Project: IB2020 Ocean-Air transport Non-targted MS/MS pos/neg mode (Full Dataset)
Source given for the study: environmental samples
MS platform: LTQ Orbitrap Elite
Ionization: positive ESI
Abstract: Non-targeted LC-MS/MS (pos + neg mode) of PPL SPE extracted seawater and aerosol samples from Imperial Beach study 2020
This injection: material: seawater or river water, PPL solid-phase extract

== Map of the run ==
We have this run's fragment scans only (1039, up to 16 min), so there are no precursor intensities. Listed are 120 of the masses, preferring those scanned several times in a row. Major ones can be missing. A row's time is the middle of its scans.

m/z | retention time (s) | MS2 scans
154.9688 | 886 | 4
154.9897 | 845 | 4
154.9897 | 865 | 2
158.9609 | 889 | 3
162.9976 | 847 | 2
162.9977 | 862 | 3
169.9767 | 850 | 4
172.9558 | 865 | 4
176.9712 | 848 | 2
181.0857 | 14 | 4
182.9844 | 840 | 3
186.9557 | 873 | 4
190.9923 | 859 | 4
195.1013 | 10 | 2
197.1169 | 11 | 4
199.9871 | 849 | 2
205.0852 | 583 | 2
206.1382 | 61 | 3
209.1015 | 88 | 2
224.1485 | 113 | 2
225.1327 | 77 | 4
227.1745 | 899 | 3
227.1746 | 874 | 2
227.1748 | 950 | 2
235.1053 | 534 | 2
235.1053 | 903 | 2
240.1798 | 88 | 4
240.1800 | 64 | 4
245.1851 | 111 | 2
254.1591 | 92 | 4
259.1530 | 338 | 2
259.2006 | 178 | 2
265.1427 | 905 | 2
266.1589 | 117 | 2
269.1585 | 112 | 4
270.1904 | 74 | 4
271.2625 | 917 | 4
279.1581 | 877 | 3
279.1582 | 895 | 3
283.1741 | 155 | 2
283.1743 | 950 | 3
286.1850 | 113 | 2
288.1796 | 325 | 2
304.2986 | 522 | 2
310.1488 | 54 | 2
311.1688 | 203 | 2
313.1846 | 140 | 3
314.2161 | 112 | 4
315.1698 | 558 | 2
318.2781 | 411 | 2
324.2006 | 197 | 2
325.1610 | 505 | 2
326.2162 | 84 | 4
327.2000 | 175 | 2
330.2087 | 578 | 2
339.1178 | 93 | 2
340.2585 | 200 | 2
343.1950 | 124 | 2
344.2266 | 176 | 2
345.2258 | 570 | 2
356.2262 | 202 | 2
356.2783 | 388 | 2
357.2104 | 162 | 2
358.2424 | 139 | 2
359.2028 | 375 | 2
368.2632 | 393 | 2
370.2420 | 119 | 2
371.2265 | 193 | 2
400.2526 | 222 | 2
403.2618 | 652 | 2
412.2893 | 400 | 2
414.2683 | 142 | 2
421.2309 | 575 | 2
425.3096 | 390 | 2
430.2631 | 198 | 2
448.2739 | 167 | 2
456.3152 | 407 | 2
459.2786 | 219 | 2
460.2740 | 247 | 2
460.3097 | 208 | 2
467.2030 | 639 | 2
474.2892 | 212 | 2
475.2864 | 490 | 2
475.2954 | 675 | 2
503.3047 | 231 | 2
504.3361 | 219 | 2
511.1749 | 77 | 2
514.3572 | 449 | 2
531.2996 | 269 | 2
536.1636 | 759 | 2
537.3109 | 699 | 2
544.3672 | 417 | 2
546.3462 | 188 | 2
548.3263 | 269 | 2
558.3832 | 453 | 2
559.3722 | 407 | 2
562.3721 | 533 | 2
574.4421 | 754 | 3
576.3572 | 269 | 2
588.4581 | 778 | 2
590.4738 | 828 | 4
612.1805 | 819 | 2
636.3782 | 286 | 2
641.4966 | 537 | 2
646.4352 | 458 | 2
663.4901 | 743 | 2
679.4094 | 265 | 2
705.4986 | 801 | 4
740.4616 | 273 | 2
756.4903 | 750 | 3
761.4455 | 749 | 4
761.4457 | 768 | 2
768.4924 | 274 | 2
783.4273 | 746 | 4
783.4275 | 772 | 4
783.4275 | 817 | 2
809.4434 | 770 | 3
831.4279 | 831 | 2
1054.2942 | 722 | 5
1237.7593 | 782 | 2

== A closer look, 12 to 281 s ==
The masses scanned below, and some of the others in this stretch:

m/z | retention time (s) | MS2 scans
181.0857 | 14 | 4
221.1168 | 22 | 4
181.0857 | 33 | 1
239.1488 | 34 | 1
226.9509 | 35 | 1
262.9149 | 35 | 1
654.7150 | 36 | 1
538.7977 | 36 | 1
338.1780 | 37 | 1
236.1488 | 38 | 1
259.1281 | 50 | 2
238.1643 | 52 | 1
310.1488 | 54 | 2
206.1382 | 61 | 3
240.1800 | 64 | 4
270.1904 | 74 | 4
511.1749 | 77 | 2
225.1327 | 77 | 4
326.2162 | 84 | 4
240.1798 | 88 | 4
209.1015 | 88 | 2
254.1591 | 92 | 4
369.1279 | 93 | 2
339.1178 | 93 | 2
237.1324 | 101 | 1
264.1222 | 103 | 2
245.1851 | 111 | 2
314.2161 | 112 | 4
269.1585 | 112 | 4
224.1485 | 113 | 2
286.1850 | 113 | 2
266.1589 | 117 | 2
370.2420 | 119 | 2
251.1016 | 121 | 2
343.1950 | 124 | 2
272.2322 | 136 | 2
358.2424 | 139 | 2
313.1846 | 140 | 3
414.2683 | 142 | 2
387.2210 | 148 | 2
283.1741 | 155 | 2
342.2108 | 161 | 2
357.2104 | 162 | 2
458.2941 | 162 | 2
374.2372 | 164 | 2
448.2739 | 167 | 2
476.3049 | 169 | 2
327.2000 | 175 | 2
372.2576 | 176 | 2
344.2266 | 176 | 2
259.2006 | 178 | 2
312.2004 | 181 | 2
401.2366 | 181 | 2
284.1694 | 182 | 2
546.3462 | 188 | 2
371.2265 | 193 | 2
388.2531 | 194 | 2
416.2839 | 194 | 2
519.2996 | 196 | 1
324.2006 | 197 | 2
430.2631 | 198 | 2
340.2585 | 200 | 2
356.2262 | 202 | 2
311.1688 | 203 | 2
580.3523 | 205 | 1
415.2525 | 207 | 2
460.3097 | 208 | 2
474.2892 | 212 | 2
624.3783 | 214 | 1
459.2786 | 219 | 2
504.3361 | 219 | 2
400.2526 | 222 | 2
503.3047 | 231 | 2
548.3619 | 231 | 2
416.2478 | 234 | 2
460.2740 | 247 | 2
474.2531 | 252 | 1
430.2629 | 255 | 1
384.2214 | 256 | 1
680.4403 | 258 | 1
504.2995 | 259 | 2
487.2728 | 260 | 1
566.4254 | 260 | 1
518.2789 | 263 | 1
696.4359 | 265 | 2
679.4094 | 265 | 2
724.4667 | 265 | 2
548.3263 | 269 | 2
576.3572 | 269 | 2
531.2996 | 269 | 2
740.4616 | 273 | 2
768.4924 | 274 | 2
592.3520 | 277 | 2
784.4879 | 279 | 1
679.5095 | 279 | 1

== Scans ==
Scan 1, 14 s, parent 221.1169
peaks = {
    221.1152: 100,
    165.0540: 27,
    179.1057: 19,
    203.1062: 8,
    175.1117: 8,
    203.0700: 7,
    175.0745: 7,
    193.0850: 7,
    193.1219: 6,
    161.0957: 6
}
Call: Assigned ions: 203.1062 C13H15O2+, 179.1057 C11H15O2+, 165.0540 C9H9O3+. Ion C13H17O3+, likely [M+H]+ of C13H16O3; structure open.

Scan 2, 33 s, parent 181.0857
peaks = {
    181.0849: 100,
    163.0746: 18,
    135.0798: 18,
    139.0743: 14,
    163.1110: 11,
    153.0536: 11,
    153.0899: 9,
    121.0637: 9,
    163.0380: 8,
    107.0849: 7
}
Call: Ion C10H13O3+, likely [M+H]+ of C10H12O3; structure open.

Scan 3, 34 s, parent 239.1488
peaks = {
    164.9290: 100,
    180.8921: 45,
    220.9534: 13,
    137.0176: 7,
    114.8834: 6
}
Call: Tentative composition C10H23O6+. This scan alone may not settle the call. Much of the strong signal is not assigned to this ion.

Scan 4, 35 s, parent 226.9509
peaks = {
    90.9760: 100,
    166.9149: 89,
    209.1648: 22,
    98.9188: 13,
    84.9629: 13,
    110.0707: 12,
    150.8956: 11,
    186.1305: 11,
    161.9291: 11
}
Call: Reads as salt cluster ion.

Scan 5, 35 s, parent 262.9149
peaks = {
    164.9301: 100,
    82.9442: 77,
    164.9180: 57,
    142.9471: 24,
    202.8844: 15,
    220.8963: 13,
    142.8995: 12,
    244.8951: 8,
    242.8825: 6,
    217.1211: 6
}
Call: Reads as inorganic or metal-containing ion.

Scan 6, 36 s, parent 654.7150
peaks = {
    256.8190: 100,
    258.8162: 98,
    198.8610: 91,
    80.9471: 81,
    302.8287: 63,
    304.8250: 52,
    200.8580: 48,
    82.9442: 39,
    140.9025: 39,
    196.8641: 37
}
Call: Reads as inorganic or metal-containing ion.

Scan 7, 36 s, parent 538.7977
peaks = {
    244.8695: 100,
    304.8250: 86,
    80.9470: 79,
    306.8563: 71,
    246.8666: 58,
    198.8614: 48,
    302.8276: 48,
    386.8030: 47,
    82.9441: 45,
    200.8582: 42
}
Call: Reads as inorganic or metal-containing ion.

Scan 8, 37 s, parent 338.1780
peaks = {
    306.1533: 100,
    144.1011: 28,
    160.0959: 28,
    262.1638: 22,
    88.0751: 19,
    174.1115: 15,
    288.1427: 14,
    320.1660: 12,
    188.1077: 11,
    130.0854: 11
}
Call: Precursor loses H2O to 320.1660. Low-mass fragments fit 174.1115 C8H16NO3+, 160.0959 C7H14NO3+, 144.1011 C7H14NO2+, 130.0854 C6H12NO2+, 88.0751 C4H10NO+.

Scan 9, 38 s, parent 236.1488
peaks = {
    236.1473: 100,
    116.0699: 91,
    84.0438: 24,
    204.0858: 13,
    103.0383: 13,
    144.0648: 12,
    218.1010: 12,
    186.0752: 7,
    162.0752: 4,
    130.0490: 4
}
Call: Assigned product ions: 162.0752 C6H12NO4+, 116.0699 C5H10NO2+, 103.0383 C4H7O3+, 84.0438 C4H6NO+. Tentative composition C10H22NO5+.

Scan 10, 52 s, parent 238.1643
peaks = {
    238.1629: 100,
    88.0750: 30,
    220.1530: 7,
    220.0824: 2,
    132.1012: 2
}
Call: Fragments: 220.1530 C10H22NO4+, 132.1012 C6H14NO2+, 88.0750 C4H10NO+. Ion C10H24NO5+, likely [M+H]+ of C10H23NO5; structure open.
Possible structures for C10H23NO5 [M+H]+ (probability):
OCCOCCOCCN(CCO)CCO: 0.08
OCCNCCOCCOCCOCCO: 0.05
not listed: 0.87

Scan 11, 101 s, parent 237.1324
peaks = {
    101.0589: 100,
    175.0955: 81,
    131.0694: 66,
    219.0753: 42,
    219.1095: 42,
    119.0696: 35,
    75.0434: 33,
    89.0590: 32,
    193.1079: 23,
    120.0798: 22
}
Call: Tentative formulas, best first: C10H21O6+, score 0.51. The first would be C10H20O6 as [M+H]+. Under C10H21O6+: fragment formulas: 175.0955 C8H15O4+, 101.0589 C5H9O2+.

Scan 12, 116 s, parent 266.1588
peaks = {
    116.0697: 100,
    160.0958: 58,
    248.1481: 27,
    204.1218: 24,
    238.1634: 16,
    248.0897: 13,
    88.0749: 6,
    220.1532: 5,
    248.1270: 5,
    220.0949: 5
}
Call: Ion C11H24NO6+, likely [M+H]+ of C11H23NO6; structure open.

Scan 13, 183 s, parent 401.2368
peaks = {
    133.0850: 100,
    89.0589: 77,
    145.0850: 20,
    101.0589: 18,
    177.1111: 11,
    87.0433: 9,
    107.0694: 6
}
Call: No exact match. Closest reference: Nonaethylene glycol, OCCOCCOCCOCCOCCOCCOCCOCCOCCO ([M+H]+ 415.2538), shifted by -14.0157 (-CH2). Ion C17H37O10+, neutral C17H36O10. The link is tentative.

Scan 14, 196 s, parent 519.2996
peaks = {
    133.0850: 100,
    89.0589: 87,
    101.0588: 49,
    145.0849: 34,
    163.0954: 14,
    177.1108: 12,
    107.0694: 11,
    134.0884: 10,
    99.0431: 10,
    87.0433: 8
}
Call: Ion formula C22H47O13+; adduct and structure open.

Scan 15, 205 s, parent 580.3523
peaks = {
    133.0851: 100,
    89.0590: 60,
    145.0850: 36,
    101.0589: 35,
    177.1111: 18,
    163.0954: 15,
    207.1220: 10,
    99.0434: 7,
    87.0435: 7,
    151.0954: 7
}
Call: Ion C24H54NO14+, likely [M+NH4]+ of C24H50O14; structure open.
Possible structures for C24H50O14 [M+NH4]+ (probability):
OCCOCCOCCOCCOCC(O)COCCOCC(O)COCCOCCOCCOCCO (in silico): 0.12
not listed: 0.88

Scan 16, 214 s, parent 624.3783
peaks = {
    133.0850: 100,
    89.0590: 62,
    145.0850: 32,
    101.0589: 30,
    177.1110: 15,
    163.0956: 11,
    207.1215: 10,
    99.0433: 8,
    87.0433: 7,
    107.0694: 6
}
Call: Fragments: 145.0850 C7H13O3+, 133.0850 C6H13O3+, 89.0590 C4H9O2+. Ion C26H58NO15+, likely [M+NH4]+ of C26H54O15; structure open.

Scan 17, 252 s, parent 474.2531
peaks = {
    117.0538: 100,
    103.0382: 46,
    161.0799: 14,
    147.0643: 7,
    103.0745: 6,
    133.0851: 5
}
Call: [M+NH4]+ of C19H36O12, probably COC(=O)COCCOCCOCCOCCOCCOCCOCCOCC(=O)O. Likely class: Carboxylic acids and derivatives.
Possible structures for C19H36O12 [M+NH4]+ (probability):
COC(=O)COCCOCCOCCOCCOCCOCCOCCOCC(=O)O: 0.72
not listed: 0.28

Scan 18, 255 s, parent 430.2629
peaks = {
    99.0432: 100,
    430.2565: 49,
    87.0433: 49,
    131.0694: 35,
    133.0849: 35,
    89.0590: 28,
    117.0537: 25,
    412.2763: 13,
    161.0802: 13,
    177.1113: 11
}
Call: Ion C18H40NO10+, likely [M+NH4]+ of C18H36O10; structure open. This scan alone may not settle the call.
Possible structures for C18H36O10 [M+NH4]+ (probability):
COC(=O)CCOCCOCCOCCOCCOCCOCCOCCO: 0.24
not listed: 0.76

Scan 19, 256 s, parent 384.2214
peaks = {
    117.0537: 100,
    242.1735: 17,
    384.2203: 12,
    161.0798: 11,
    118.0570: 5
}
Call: Tentatively CCOC(=O)CCOCCOCCOCCOCCOCC(=O)OC (C16H30O9, [M+NH4]+). Likely class: Carboxylic acids and derivatives.
Possible structures for C16H30O9 [M+NH4]+ (probability):
CCOC(=O)CCOCCOCCOCCOCCOCC(=O)OC: 0.65
not listed: 0.35

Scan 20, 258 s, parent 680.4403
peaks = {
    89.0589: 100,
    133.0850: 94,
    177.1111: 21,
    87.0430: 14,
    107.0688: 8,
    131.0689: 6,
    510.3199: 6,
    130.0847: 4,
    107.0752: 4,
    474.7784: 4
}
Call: Assigned product ions: 177.1111 C8H17O4+, 133.0850 C6H13O3+, 89.0589 C4H9O2+, 87.0430 C4H7O2+. Ion C30H66NO15+, likely [M+NH4]+ of C30H62O15; structure open. Likely class: Organooxygen compounds.
Possible structures for C30H62O15 [M+NH4]+ (probability):
CCOCCOCCOCCOCCOCCOCCOCCOCCOCCOCCOCCOCCOCCOCCO: 0.43
OCCOCCOCCOCCOCCOCCOCCCCOCCOCCOCCOCCOCCOCCOCCO: 0.17
not listed: 0.40

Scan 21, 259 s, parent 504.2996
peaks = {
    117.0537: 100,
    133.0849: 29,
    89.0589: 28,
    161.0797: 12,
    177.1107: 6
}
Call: [M+NH4]+ of C21H42O12, probably COC(=O)COCCOCCOCCOCCOCCOCCOCCOCCOCCO. Likely class: Carboxylic acids and derivatives.
Possible structures for C21H42O12 [M+NH4]+ (probability):
COC(=O)COCCOCCOCCOCCOCCOCCOCCOCCOCCO: 0.79
not listed: 0.21

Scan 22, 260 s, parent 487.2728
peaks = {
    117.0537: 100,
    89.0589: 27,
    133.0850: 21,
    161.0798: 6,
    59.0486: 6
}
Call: Appears at about the same time as scan 21, and together they fit one molecule, C21H42O12, as [M+NH4]+ there and [M+H]+ here. Fragments: 161.0798 C7H13O4+, 133.0850 C6H13O3+, 117.0537 C5H9O3+, 89.0589 C4H9O2+, 59.0486 C3H7O+. Tentatively COC(=O)COCCOCCOCCOCCOCCOCCOCCOCCOCCO (C21H42O12, [M+H]+). Likely class: Carboxylic acids and derivatives.
Possible structures for C21H42O12 [M+H]+ (probability):
COC(=O)COCCOCCOCCOCCOCCOCCOCCOCCOCCO: 0.63
O=C(O)CCOCCOCCOCCOCCOCCOCCOCCOCCOCCO: 0.07
not listed: 0.30

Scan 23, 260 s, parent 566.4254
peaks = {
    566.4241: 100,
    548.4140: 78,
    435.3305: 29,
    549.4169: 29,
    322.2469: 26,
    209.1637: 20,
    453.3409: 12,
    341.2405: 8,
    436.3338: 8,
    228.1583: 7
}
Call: Ion C30H56N5O5+, likely [M+H]+ of C30H55N5O5; structure open.
Possible structures for C30H55N5O5 [M+H]+ (probability):
O=C1CCCCCNC(=O)CCCCCNC(=O)CCCCCNC(=O)CCCCCNC(=O)CCCCCN1: 0.45
not listed: 0.55

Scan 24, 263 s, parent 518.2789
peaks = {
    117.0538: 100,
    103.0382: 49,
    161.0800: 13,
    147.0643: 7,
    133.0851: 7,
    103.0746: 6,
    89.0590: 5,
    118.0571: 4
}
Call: Assigned product ions: 161.0800 C7H13O4+, 117.0538 C5H9O3+, 103.0382 C4H7O3+. Tentatively COC(=O)COCCOCCOCCOCCOCCOCCOCCOCCOCC(=O)O (C21H40O13, [M+NH4]+). Likely class: Carboxylic acids and derivatives.
Possible structures for C21H40O13 [M+NH4]+ (probability):
COC(=O)COCCOCCOCCOCCOCCOCCOCCOCCOCC(=O)O: 0.67
not listed: 0.33

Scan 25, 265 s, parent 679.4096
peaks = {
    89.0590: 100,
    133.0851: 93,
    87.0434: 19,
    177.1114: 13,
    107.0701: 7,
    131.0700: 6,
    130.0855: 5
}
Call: [M+H]+ of C30H62O16, probably HO-PEG15-OH, OCCOCCOCCOCCOCCOCCOCCOCCOCCOCCOCCOCCOCCOCCOCCO. Likely class: Organooxygen compounds.
Possible structures for C30H62O16 [M+H]+ (probability):
HO-PEG15-OH, OCCOCCOCCOCCOCCOCCOCCOCCOCCOCCOCCOCCOCCOCCOCCO: 0.85
not listed: 0.15

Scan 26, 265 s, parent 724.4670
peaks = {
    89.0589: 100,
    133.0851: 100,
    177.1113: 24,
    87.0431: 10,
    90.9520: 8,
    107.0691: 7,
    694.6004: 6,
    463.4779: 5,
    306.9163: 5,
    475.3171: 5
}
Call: Tentative composition C32H70NO16+.
Possible structures for C32H66O16 [M+NH4]+ (probability):
OCCOCCOCCOCCOCCOCCOCCOCCCCOCCOCCOCCOCCOCCOCCOCCO (in silico): 0.11
CCOCCOCCOCCOCCOCCOCCOCCOCCOCCOCCOCCOCCOCCOCCOCCO: 0.04
not listed: 0.85

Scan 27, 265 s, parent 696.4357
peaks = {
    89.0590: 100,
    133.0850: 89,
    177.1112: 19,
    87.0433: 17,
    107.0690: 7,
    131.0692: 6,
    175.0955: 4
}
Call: Elutes with scan 25, and the two masses fit one molecule, C30H62O16, as [M+H]+ there and [M+NH4]+ here. [M+NH4]+ of C30H62O16, probably HO-PEG15-OH, OCCOCCOCCOCCOCCOCCOCCOCCOCCOCCOCCOCCOCCOCCOCCO. Likely class: Organooxygen compounds.
Possible structures for C30H62O16 [M+NH4]+ (probability):
HO-PEG15-OH, OCCOCCOCCOCCOCCOCCOCCOCCOCCOCCOCCOCCOCCOCCOCCO: 0.89
not listed: 0.11

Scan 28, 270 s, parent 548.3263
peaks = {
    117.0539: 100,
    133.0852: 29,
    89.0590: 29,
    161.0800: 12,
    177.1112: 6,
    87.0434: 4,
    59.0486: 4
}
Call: [M+NH4]+ of C23H46O13, probably COC(=O)COCCOCCOCCOCCOCCOCCOCCOCCOCCOCCO. Likely class: Carboxylic acids and derivatives.
Possible structures for C23H46O13 [M+NH4]+ (probability):
COC(=O)COCCOCCOCCOCCOCCOCCOCCOCCOCCOCCO: 0.73
O=C(O)CCOCCOCCOCCOCCOCCOCCOCCOCCOCCOCCO: 0.04
not listed: 0.23

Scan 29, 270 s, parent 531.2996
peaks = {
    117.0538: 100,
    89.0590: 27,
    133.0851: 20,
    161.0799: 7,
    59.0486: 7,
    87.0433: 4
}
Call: Elutes with scan 28, and together they fit one molecule, C23H46O13, as [M+NH4]+ there and [M+H]+ here. Tentatively COC(=O)COCCOCCOCCOCCOCCOCCOCCOCCOCCOCCO (C23H46O13, [M+H]+). Likely class: Carboxylic acids and derivatives.
Possible structures for C23H46O13 [M+H]+ (probability):
COC(=O)COCCOCCOCCOCCOCCOCCOCCOCCOCCOCCO: 0.68
O=C(O)CCOCCOCCOCCOCCOCCOCCOCCOCCOCCOCCO: 0.03
not listed: 0.29

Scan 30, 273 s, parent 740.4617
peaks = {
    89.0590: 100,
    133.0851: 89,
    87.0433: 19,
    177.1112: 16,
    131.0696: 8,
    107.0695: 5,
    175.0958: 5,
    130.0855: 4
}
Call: [M+NH4]+ of C32H66O17, probably HO-PEG16-OH, OCCOCCOCCOCCOCCOCCOCCOCCOCCOCCOCCOCCOCCOCCOCCOCCO. Likely class: Organooxygen compounds.
Possible structures for C32H66O17 [M+NH4]+ (probability):
HO-PEG16-OH, OCCOCCOCCOCCOCCOCCOCCOCCOCCOCCOCCOCCOCCOCCOCCOCCO: 0.83
not listed: 0.17

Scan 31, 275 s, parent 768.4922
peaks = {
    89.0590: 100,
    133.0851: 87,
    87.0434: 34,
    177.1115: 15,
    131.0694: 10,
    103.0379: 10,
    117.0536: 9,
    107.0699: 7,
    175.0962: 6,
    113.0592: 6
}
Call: Ion C34H74NO17+, likely [M+NH4]+ of C34H70O17; structure open. Likely class: Organooxygen compounds.
Possible structures for C34H70O17 [M+NH4]+ (probability):
CCOCCOCCOCCOCCOCCOCCOCCOCCOCCOCCOCCOCCOCCOCCOCCOCCO (in silico): 0.14
not listed: 0.86

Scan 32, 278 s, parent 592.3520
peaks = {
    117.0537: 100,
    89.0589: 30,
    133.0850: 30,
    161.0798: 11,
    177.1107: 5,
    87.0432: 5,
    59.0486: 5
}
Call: [M+NH4]+ of C25H50O14, probably COC(=O)COCCOCCOCCOCCOCCOCCOCCOCCOCCOCCOCCO. Likely class: Carboxylic acids and derivatives.
Possible structures for C25H50O14 [M+NH4]+ (probability):
COC(=O)COCCOCCOCCOCCOCCOCCOCCOCCOCCOCCOCCO: 0.74
not listed: 0.26

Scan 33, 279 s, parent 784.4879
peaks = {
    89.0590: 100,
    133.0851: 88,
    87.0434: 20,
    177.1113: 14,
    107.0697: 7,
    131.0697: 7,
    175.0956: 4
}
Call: [M+NH4]+ of C34H70O18, probably HO-PEG17-OH, OCCOCCOCCOCCOCCOCCOCCOCCOCCOCCOCCOCCOCCOCCOCCOCCOCCO. Likely class: Organooxygen compounds.
Possible structures for C34H70O18 [M+NH4]+ (probability):
HO-PEG17-OH, OCCOCCOCCOCCOCCOCCOCCOCCOCCOCCOCCOCCOCCOCCOCCOCCOCCO: 0.87
not listed: 0.13

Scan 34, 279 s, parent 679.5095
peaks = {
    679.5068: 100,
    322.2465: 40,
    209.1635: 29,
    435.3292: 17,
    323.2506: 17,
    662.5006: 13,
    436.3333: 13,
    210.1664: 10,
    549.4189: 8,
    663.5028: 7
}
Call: Tentative composition C36H67N6O6+. This scan alone may not settle the call.

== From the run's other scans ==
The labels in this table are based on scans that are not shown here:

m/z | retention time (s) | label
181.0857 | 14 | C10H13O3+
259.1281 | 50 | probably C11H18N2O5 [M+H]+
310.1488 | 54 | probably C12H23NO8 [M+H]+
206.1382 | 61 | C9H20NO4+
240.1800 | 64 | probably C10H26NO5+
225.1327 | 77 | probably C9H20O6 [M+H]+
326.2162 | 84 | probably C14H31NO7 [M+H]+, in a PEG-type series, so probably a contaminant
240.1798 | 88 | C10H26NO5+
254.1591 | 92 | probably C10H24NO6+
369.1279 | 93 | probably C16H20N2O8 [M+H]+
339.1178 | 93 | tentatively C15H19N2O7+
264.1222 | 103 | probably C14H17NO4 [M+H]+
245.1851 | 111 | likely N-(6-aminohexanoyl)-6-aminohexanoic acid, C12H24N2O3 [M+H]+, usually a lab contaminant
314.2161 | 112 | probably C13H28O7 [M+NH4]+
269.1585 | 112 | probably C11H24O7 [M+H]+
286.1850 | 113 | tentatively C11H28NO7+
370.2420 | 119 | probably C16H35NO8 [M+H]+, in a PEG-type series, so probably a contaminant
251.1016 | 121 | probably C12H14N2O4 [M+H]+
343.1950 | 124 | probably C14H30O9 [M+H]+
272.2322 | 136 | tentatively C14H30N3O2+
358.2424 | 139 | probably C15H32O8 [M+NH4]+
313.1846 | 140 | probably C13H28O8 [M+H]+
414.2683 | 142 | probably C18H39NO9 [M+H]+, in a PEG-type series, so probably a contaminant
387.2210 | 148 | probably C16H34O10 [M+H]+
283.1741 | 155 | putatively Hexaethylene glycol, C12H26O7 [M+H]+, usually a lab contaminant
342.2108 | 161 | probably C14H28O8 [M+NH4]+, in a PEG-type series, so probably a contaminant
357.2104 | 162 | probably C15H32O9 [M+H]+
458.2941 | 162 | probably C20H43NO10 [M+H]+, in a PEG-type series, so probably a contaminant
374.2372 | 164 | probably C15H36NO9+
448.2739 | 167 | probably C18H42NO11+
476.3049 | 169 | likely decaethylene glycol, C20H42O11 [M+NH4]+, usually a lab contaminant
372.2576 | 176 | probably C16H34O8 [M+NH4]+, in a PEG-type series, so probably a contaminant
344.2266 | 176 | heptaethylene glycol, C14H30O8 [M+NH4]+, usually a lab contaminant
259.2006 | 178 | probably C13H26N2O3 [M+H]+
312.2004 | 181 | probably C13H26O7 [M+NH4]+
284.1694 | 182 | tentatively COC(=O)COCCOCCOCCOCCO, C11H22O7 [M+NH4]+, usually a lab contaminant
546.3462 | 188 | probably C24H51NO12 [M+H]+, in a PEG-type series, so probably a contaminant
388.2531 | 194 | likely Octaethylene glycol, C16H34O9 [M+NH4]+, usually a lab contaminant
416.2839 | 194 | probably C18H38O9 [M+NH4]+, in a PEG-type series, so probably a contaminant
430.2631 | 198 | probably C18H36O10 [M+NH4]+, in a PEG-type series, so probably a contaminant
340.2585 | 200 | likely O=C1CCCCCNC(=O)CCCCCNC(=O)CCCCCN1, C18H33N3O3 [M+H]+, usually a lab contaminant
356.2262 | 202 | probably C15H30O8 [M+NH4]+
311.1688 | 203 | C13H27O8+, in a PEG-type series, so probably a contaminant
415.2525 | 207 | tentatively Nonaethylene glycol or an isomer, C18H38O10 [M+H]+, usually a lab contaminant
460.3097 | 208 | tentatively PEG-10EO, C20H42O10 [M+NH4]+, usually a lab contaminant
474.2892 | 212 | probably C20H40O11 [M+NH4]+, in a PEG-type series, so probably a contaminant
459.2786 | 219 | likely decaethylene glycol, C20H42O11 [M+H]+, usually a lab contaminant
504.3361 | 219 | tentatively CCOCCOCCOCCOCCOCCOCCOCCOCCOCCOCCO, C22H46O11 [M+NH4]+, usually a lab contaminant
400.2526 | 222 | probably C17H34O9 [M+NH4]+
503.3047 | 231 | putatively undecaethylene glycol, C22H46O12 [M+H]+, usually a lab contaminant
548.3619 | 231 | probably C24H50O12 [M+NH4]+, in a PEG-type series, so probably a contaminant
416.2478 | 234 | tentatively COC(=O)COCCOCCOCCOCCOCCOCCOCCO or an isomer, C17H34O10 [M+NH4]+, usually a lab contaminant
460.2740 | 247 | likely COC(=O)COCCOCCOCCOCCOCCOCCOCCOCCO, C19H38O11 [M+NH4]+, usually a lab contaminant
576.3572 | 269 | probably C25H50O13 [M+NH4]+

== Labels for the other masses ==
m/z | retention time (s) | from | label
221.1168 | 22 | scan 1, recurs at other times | probably C13H16O3 [M+H]+ (perhaps background, or a peak's tail)
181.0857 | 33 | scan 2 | probably C10H12O3 [M+H]+
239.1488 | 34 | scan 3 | tentatively C10H23O6+ (the spectrum may be mixed)
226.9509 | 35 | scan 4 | probably a salt cluster ion
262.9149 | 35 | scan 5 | probably an inorganic or metal-containing ion
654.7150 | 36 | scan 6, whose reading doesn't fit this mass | no label
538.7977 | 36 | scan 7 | probably an inorganic or metal-containing ion
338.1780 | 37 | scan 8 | no label
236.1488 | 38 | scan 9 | tentatively C10H22NO5+
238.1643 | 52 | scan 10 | probably C10H23NO5 [M+H]+, in a PEG-type series, so probably a contaminant
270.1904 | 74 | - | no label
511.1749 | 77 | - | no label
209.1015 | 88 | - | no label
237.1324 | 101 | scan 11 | no label
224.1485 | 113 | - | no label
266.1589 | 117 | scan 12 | probably C11H23NO6 [M+H]+
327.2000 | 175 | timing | probably [M+H]+ of the molecule that gives 344.2266 (heptaethylene glycol), usually a lab contaminant
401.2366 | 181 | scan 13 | probably C17H36O10 [M+H]+
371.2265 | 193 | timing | probably [M+H]+ of the molecule that gives 388.2531 (likely Octaethylene glycol), usually a lab contaminant
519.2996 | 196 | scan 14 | C22H47O13+
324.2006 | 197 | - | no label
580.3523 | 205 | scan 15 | probably C24H50O14 [M+NH4]+
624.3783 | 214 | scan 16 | probably C26H54O15 [M+NH4]+
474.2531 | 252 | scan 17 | likely COC(=O)COCCOCCOCCOCCOCCOCCOCCOCC(=O)O, C19H36O12 [M+NH4]+, usually a lab contaminant
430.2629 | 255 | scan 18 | probably C18H36O10 [M+NH4]+
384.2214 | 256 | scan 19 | tentatively CCOC(=O)CCOCCOCCOCCOCCOCC(=O)OC, C16H30O9 [M+NH4]+, usually a lab contaminant
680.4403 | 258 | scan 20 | probably C30H62O15 [M+NH4]+, in a PEG-type series, so probably a contaminant
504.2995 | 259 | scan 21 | likely COC(=O)COCCOCCOCCOCCOCCOCCOCCOCCOCCO, C21H42O12 [M+NH4]+, usually a lab contaminant
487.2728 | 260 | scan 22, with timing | probably [M+H]+ of the molecule that gives 504.2995 (likely COC(=O)COCCOCCOCCOCCOCCOCCOCCOCCOCCO), usually a lab contaminant
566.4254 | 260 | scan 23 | probably C30H55N5O5 [M+H]+
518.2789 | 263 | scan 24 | tentatively COC(=O)COCCOCCOCCOCCOCCOCCOCCOCCOCC(=O)O, C21H40O13 [M+NH4]+, usually a lab contaminant
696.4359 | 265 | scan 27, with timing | probably [M+NH4]+ of the molecule that gives 679.4094 (likely HO-PEG15-OH), usually a lab contaminant
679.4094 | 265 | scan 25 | likely HO-PEG15-OH, C30H62O16 [M+H]+, usually a lab contaminant
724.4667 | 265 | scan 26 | tentatively C32H70NO16+, in a PEG-type series, so probably a contaminant
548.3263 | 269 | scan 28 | likely COC(=O)COCCOCCOCCOCCOCCOCCOCCOCCOCCOCCO, C23H46O13 [M+NH4]+, usually a lab contaminant
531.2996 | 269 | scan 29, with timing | probably [M+H]+ of the molecule that gives 548.3263 (likely COC(=O)COCCOCCOCCOCCOCCOCCOCCOCCOCCOCCO), usually a lab contaminant
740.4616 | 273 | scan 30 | likely HO-PEG16-OH, C32H66O17 [M+NH4]+, usually a lab contaminant
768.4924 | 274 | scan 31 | probably C34H70O17 [M+NH4]+, in a PEG-type series, so probably a contaminant
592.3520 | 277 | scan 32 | likely COC(=O)COCCOCCOCCOCCOCCOCCOCCOCCOCCOCCOCCO, C25H50O14 [M+NH4]+, usually a lab contaminant
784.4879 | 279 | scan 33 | likely HO-PEG17-OH, C34H70O18 [M+NH4]+, usually a lab contaminant
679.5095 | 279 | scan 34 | tentatively C36H67N6O6+

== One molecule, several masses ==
- At 176 s, 2 masses probably come from one molecule, heptaethylene glycol (C14H30O8), usually a lab contaminant: 344.2266 [M+NH4]+ and 327.2000 [M+H]+.
- At 194 s, 2 masses probably come from one molecule, likely Octaethylene glycol (C16H34O9), usually a lab contaminant: 388.2531 [M+NH4]+ and 371.2265 [M+H]+.
- At 259 s, 2 masses probably come from one molecule, likely COC(=O)COCCOCCOCCOCCOCCOCCOCCOCCOCCO (C21H42O12), usually a lab contaminant: 504.2995 [M+NH4]+ and 487.2728 [M+H]+.
- At 265 s, 2 masses probably come from one molecule, likely HO-PEG15-OH (C30H62O16), usually a lab contaminant: 679.4094 [M+H]+ and 696.4359 [M+NH4]+.
- At 269 s, 2 masses probably come from one molecule, likely COC(=O)COCCOCCOCCOCCOCCOCCOCCOCCOCCOCCO (C23H46O13), usually a lab contaminant: 548.3263 [M+NH4]+ and 531.2996 [M+H]+.